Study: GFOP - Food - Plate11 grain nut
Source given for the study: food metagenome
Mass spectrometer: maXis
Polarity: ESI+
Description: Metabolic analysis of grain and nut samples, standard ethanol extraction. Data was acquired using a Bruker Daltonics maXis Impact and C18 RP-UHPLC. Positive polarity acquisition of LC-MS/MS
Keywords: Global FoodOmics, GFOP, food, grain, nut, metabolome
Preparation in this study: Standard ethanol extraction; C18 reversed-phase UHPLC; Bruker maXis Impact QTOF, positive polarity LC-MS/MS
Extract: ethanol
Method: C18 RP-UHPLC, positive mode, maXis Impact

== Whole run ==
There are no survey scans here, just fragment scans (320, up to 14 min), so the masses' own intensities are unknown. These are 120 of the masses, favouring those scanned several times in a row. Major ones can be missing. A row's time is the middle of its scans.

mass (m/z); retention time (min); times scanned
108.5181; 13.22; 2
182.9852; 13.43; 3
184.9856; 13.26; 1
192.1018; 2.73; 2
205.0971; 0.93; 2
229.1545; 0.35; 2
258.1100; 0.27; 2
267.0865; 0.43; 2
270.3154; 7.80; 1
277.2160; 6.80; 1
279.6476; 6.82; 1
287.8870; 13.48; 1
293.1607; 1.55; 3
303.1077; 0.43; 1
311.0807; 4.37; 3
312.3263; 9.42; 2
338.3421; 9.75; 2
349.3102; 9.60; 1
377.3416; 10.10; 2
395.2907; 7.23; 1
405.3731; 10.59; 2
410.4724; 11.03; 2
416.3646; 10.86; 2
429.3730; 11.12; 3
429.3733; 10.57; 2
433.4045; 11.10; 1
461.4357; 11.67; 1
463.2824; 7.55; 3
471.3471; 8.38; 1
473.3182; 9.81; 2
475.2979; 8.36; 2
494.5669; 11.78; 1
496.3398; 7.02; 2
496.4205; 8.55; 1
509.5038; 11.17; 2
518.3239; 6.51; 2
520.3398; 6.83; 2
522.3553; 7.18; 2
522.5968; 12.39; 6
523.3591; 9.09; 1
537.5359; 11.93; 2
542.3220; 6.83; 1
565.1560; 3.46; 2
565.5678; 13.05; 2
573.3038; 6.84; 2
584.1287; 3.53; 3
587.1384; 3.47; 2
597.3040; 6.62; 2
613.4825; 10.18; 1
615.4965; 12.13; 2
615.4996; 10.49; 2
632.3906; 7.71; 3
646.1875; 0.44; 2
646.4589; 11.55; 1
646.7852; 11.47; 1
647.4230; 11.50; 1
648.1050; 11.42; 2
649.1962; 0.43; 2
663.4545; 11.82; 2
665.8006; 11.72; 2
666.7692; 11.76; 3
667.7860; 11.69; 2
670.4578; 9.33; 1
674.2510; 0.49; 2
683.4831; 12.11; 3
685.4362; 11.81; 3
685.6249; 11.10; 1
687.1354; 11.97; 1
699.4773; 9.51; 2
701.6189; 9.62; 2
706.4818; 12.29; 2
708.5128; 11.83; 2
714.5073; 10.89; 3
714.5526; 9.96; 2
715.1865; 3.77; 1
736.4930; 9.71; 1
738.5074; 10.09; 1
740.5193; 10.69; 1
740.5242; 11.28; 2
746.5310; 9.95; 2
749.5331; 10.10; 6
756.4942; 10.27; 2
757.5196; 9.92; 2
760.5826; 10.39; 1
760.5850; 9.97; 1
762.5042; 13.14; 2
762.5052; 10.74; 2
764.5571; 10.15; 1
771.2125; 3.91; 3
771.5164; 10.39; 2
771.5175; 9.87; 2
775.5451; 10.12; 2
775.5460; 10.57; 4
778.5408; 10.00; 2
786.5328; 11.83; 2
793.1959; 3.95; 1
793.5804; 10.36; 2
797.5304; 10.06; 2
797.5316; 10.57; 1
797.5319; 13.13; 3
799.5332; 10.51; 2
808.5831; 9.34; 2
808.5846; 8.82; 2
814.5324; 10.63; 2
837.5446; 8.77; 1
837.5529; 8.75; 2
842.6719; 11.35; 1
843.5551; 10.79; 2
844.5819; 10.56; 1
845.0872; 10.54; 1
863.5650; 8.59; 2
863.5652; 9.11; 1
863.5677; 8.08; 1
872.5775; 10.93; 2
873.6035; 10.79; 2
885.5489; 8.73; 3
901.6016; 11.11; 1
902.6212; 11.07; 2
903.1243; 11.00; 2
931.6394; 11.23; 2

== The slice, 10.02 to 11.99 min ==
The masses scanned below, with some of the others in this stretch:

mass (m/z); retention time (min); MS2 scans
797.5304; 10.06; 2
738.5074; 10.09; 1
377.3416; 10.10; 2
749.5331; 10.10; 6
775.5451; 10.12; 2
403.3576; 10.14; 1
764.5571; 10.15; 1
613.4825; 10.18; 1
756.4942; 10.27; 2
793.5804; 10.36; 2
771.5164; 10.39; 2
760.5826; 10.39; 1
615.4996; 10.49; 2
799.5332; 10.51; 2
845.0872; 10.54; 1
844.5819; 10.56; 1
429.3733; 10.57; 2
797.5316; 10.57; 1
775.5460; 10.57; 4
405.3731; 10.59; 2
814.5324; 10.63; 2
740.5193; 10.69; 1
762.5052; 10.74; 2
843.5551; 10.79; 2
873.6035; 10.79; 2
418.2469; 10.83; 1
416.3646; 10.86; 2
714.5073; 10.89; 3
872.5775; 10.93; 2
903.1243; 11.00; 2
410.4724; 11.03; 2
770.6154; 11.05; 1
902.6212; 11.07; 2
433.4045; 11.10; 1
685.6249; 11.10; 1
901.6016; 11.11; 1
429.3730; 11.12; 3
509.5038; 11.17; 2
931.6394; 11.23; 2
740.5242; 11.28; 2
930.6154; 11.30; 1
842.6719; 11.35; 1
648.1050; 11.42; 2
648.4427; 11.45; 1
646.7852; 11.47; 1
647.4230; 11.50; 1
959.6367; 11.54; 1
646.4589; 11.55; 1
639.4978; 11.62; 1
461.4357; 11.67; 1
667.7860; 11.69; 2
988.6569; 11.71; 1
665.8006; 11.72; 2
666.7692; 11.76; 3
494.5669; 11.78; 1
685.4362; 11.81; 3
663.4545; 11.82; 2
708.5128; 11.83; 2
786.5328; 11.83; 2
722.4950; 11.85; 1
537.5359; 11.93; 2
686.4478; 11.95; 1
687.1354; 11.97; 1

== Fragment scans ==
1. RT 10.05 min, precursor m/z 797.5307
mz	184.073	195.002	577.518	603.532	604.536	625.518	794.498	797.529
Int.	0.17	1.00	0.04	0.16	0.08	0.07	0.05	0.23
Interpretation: Likely formula C42H79O10P ([M+Na]+, ion C42H79NaO10P+).
Fragment ions:
  195.002 C3H9NaO6P+
  603.532 C37H72NaO4+ loss of C5H7O6P

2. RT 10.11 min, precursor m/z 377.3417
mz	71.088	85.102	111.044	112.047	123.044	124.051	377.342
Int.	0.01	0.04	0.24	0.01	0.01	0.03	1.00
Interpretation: [M+H]+ of C25H44O2; probably 5-Nonadecylresorcinol, CCCCCCCCCCCCCCCCCCCc1cc(O)cc(O)c1 or a near isomer.
Fragment ions:
  85.102 C6H13+
  111.044 C6H7O2+
  123.044 C7H7O2+
  377.342 precursor

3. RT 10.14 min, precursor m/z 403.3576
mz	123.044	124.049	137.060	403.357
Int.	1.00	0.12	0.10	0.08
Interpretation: Likely formula C27H46O2 ([M+H]+, ion C27H47O2+).
Candidates for C27H46O2 [M+H]+, with the chance of each:
  CCCCCCCCCCCCCCCCCCCCCC1=CC(=O)C=CC1=O (in silico), p=0.14
  2-henicos-1-enylbenzene-1,3-diol, CCCCCCCCCCCCCCCCCCCC=Cc1c(O)cccc1O, p=0.06
  something else, p=0.80
Fragment ions:
  123.044 C7H7O2+
  137.060 C8H9O2+
  403.357 precursor

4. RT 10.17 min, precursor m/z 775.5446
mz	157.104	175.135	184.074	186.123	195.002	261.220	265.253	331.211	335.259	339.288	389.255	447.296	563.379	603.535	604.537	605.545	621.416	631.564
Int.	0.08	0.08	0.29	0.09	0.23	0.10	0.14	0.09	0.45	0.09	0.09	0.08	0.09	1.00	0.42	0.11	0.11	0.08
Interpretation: Tentative composition C42H80O10P+.
Fragment ions:
  261.220 C18H29O+
  265.253 C18H33O+
  331.211 C17H31O6+
  335.259 C21H35O3+
  339.288 C21H39O3+
  389.255 C20H37O7+
  603.535 C39H71O4+ loss of C3H9O6P
  621.416 C32H62O9P+ loss of C10H18O
  631.564 C41H75O4+ loss of CH5O6P

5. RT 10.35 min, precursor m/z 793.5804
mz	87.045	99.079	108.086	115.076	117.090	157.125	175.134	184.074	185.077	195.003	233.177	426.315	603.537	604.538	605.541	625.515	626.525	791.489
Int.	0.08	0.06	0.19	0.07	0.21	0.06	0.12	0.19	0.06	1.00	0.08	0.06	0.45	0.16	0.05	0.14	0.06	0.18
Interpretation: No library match. No formula scored well. By mass alone: 115.076 C6H11O2+, 87.045 C4H7O2+.

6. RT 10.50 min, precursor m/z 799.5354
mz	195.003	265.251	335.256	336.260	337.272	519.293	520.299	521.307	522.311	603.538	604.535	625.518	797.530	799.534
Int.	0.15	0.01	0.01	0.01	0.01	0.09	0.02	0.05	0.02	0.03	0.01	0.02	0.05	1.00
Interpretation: Tentative composition C42H79NaO10P+.

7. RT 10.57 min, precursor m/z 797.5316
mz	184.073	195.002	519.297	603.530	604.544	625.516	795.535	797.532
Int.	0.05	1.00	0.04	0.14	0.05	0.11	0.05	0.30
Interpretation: The ion is C42H79NaO10P+.

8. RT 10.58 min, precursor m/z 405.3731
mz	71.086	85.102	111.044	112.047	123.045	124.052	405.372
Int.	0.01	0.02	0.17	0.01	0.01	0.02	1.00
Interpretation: [M+H]+ of C27H48O2; probably 5-henicosylbenzene-1,3-diol, CCCCCCCCCCCCCCCCCCCCCc1cc(O)cc(O)c1 or a near isomer.
Fragment ions:
  71.086 C5H11+
  85.102 C6H13+
  111.044 C6H7O2+
  123.045 C7H7O2+
  124.052 C7H8O2+•
  405.372 precursor

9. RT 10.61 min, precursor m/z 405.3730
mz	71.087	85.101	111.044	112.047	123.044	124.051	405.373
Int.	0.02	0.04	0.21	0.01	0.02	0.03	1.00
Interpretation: [M+H]+ of C27H48O2; probably 5-henicosylbenzene-1,3-diol, CCCCCCCCCCCCCCCCCCCCCc1cc(O)cc(O)c1 or a near isomer.
Fragment ions:
  85.101 C6H13+
  111.044 C6H7O2+
  123.044 C7H7O2+
  405.373 precursor

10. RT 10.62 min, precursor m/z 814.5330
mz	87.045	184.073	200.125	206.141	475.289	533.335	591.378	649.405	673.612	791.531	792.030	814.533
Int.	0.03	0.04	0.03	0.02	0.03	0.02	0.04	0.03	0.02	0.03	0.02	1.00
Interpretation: Tentative composition C45H78NNaO8P+. This ion alone may not settle the call.

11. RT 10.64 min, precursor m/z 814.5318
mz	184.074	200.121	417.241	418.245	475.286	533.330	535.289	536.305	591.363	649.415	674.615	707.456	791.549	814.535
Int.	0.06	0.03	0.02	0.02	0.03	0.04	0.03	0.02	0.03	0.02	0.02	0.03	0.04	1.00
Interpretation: Tentative composition C45H78NNaO8P+. This ion alone may not settle the call.
Fragment ions:
  533.330 C30H48NO5P+•
  649.415 C36H60NO7P+•
  707.456 C39H66NO8P+•
  791.549 C45H78NO8P+•
  814.535 precursor

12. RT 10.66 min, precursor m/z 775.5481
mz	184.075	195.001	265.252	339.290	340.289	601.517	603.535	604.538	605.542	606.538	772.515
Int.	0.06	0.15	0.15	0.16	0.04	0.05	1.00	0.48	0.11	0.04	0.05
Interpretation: Likely formula C42H79O10P ([M+H]+, ion C42H80O10P+). A better scan would help confirm this.
Fragment ions:
  265.252 C18H33O+
  339.290 C21H39O3+
  601.517 C39H69O4+
  603.535 C39H71O4+ loss of C3H9O6P

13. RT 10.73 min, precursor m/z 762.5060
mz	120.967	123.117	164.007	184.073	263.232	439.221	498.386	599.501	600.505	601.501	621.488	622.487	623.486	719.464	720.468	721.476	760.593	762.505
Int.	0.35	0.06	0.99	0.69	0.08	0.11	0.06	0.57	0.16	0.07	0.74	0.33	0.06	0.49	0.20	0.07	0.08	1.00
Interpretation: The ion is C41H74NNaO8P+.
Fragment ions:
  123.117 C9H15+
  599.501 C37H68NaO4+ loss of C4H6NO4P
  719.464 C39H69NaO8P+ loss of C2H5N
  721.476 C39H71NaO8P+ loss of C2H3N
  762.505 precursor

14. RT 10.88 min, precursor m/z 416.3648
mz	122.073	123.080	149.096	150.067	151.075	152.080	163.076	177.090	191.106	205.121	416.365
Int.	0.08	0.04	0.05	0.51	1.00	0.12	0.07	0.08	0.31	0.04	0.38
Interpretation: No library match. Ranked ion formulas (unconfirmed): C24H51NO2P+ 0.09.

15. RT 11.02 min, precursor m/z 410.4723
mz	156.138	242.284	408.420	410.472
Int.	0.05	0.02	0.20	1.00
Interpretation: Tentative composition C28H60N+. A better scan would help confirm this.

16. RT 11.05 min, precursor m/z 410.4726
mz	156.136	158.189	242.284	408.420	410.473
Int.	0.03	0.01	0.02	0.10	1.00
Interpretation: Tentative composition C28H60N+. A better scan would help confirm this.

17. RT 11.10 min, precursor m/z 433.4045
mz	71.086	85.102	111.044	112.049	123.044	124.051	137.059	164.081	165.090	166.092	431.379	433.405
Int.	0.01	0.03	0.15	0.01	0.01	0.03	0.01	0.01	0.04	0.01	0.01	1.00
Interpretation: [M+H]+ of C29H52O2; a weak lead is 5-Tricosyl-1,3-benzenediol, CCCCCCCCCCCCCCCCCCCCCCCc1cc(O)cc(O)c1 or something close to it.
Fragment ions:
  71.086 C5H11+
  85.102 C6H13+
  111.044 C6H7O2+
  123.044 C7H7O2+
  124.051 C7H8O2+•
  433.405 precursor

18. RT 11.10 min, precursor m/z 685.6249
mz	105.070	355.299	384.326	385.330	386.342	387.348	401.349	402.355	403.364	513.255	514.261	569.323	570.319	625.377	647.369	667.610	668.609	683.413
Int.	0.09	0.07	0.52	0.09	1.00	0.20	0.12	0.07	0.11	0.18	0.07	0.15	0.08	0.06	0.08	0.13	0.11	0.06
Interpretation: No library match. Ranked ion formulas (unconfirmed): C44H81N2O3+ 0.08. By mass alone: 105.070 C8H9+.

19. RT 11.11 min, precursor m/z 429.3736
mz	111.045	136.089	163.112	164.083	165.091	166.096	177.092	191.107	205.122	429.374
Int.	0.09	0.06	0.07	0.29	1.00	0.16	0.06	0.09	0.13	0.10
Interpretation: Likely formula C29H48O2 ([M+H]+, ion C29H49O2+). Likely class: Prenol lipids.
Fragment ions:
  111.045 C6H7O2+
  163.112 C11H15O+
  164.083 C10H12O2+•
  165.091 C10H13O2+
  177.092 C11H13O2+
  191.107 C12H15O2+
  205.122 C13H17O2+
  429.374 precursor

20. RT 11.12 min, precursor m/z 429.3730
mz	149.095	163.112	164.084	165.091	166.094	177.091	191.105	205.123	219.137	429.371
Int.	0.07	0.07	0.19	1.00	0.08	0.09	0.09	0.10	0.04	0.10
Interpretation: Likely formula C29H48O2 ([M+H]+, ion C29H49O2+).
Fragment ions:
  149.095 C10H13O+
  163.112 C11H15O+
  164.084 C10H12O2+•
  165.091 C10H13O2+
  177.091 C11H13O2+
  205.123 C13H17O2+
  429.371 precursor

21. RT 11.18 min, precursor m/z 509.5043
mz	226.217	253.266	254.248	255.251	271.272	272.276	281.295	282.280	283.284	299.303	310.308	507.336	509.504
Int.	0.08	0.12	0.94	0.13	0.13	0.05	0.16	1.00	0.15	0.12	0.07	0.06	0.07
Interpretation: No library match. Ranked ion formulas (unconfirmed): C32H65N2O2+ 0.32.

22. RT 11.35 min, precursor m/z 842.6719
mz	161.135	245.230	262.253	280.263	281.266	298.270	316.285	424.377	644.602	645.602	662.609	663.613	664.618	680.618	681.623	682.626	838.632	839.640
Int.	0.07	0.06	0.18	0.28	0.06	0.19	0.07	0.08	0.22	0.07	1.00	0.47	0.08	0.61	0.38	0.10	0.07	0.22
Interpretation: A weak lead: HexCer 42:2;O4, C48H91NO10, [M+H]+.
Fragment ions:
  262.253 C18H32N+
  280.263 C18H34NO+
  316.285 C18H38NO3+
  424.377 C26H50NO3+
  644.602 C42H78NO3+ loss of C6H14O7
  645.602 C39H81O6+ loss of C9H11NO4
  662.609 C42H80NO4+ loss of C6H12O6
  680.618 C42H82NO5+ loss of C6H10O5
  681.623 C46H81O3+

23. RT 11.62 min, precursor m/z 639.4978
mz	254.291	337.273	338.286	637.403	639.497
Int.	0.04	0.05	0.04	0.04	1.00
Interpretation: Tentative composition C41H67O5+.

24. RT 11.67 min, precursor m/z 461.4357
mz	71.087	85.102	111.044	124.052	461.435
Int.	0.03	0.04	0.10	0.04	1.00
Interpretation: Tentative composition C31H57O2+.
Fragment ions:
  85.102 C6H13+
  111.044 C6H7O2+
  124.052 C7H8O2+•
  461.435 precursor

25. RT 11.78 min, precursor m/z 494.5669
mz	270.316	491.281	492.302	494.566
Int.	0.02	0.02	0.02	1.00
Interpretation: Tentative composition C34H72N+.

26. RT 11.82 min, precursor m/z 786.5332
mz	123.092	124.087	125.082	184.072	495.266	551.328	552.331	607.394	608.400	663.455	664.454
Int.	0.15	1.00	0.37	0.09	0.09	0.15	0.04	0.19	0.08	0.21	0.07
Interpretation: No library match. No formula scored well. By mass alone: 125.082 C5H9N4+, 124.087 C6H10N3+, 123.092 C7H11N2+.

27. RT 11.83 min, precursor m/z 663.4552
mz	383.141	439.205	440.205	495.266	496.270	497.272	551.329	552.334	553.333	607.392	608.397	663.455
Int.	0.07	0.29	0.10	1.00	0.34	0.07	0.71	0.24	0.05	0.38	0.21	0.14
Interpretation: Neutral formula C42H63O4P ([M+H]+); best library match Tris(2,4-di-tert-butylphenyl)phosphate, SMILES CC(C)(C)c1ccc(OP(=O)(Oc2ccc(C(C)(C)C)cc2C(C)(C)C)Oc2ccc(C(C)(C)C)cc2C(C)(C)C)c(C(C)(C)C)c1.
Fragment ions:
  383.141 C22H24O4P+
  439.205 C26H32O4P+
  495.266 C30H40O4P+ loss of C12H24
  551.329 C34H48O4P+ loss of C8H16
  607.392 C38H56O4P+ loss of C4H8
  608.397 C38H57O4P+•
  663.455 precursor

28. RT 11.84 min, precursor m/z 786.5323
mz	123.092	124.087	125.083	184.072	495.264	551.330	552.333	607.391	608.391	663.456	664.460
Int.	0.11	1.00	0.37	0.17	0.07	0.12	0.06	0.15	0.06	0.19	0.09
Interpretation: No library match. No formula scored well. By mass alone: 124.087 C6H10N3+, 123.092 C7H11N2+.

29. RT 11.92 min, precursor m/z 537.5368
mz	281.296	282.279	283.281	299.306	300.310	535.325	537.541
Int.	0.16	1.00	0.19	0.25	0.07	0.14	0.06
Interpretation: [M+H]+ of C34H68N2O2; a weak lead is N-[2-(hexadecanoylamino)ethyl]hexadecanamide, CCCCCCCCCCCCCCCC(=O)NCCNC(=O)CCCCCCCCCCCCCCC or something close to it.
Fragment ions:
  281.296 C18H37N2+
  282.279 C18H36NO+
  299.306 C18H39N2O+
  537.541 precursor

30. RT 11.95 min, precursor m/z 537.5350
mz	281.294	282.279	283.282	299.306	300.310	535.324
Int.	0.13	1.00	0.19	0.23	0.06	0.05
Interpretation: [M+H]+ of C34H68N2O2; a weak lead is N-[2-(hexadecanoylamino)ethyl]hexadecanamide, CCCCCCCCCCCCCCCC(=O)NCCNC(=O)CCCCCCCCCCCCCCC or something close to it. Likely class: Fatty Acyls.
Fragment ions:
  281.294 C18H37N2+
  282.279 C18H36NO+
  299.306 C18H39N2O+

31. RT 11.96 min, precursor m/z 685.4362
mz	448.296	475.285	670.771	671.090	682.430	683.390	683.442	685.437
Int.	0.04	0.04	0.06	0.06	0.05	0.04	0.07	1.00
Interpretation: Comes out with scan 27, and the two masses fit one molecule, C42H63O4P, as [M+H]+ there and [M+Na]+ here. So this ion is probably C42H63NaO4P+.

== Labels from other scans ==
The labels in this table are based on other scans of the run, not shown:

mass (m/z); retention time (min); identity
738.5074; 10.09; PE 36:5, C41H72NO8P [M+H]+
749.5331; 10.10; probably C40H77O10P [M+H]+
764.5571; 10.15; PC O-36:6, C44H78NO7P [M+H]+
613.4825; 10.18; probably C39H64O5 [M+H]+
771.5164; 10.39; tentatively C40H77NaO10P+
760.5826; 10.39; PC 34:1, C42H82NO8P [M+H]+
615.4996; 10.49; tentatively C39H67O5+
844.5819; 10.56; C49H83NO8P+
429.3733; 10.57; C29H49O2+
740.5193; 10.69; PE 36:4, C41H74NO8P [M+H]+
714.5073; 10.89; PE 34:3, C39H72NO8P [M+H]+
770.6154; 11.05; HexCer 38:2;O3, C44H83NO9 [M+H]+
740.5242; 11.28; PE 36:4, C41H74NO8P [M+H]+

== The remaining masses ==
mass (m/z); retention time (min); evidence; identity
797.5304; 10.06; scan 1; probably C42H79O10P [M+Na]+
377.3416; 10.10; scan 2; likely 5-Nonadecylresorcinol or an isomer, C25H44O2 [M+H]+
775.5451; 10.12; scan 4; tentatively C42H80O10P+
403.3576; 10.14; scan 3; probably C27H46O2 [M+H]+
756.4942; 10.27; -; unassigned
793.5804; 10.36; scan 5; unassigned
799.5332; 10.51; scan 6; perhaps an isotope peak of C42H79NaO10P+
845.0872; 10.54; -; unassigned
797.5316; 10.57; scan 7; probably C42H79NaO10P+
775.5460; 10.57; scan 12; probably C42H79O10P [M+H]+
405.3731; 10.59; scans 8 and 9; likely 5-henicosylbenzene-1,3-diol or an isomer, C27H48O2 [M+H]+
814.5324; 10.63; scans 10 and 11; tentatively C45H78NNaO8P+
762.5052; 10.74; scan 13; C41H74NNaO8P+
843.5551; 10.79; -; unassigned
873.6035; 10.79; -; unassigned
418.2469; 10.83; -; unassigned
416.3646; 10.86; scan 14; unassigned
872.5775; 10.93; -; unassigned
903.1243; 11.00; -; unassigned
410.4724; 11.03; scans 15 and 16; tentatively C28H60N+
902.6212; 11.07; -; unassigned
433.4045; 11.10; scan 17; tentatively 5-Tricosyl-1,3-benzenediol or an isomer, C29H52O2 [M+H]+
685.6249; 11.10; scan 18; unassigned
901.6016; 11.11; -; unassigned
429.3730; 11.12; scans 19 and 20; probably C29H48O2 [M+H]+
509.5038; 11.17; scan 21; unassigned
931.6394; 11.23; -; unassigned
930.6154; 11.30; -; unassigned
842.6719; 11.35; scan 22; tentatively HexCer 42:2;O4, C48H91NO10 [M+H]+
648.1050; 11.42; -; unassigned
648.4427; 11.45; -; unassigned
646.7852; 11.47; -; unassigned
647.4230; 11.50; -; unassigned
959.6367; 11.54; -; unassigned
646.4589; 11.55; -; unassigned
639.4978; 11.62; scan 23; tentatively C41H67O5+
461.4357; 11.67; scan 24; tentatively C31H57O2+
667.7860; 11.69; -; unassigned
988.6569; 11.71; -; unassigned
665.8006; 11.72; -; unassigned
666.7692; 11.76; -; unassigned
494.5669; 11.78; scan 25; tentatively C34H72N+
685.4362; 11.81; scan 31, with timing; probably [M+Na]+ of the molecule that gives 663.4545 (putatively Tris(2,4-di-tert-butylphenyl)phosphate), usually a lab contaminant
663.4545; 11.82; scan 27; putatively Tris(2,4-di-tert-butylphenyl)phosphate, C42H63O4P [M+H]+, usually a lab contaminant
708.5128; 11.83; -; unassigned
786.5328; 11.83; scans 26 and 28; unassigned
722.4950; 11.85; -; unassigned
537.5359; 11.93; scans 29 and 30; tentatively N-[2-(hexadecanoylamino)ethyl]hexadecanamide or an isomer, C34H68N2O2 [M+H]+, usually a lab contaminant
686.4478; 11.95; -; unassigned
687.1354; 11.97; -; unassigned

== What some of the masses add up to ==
- At 11.82 min, 2 masses probably come from one molecule, putatively Tris(2,4-di-tert-butylphenyl)phosphate (C42H63O4P), usually a lab contaminant: 663.4545 [M+H]+ and 685.4362 [M+Na]+.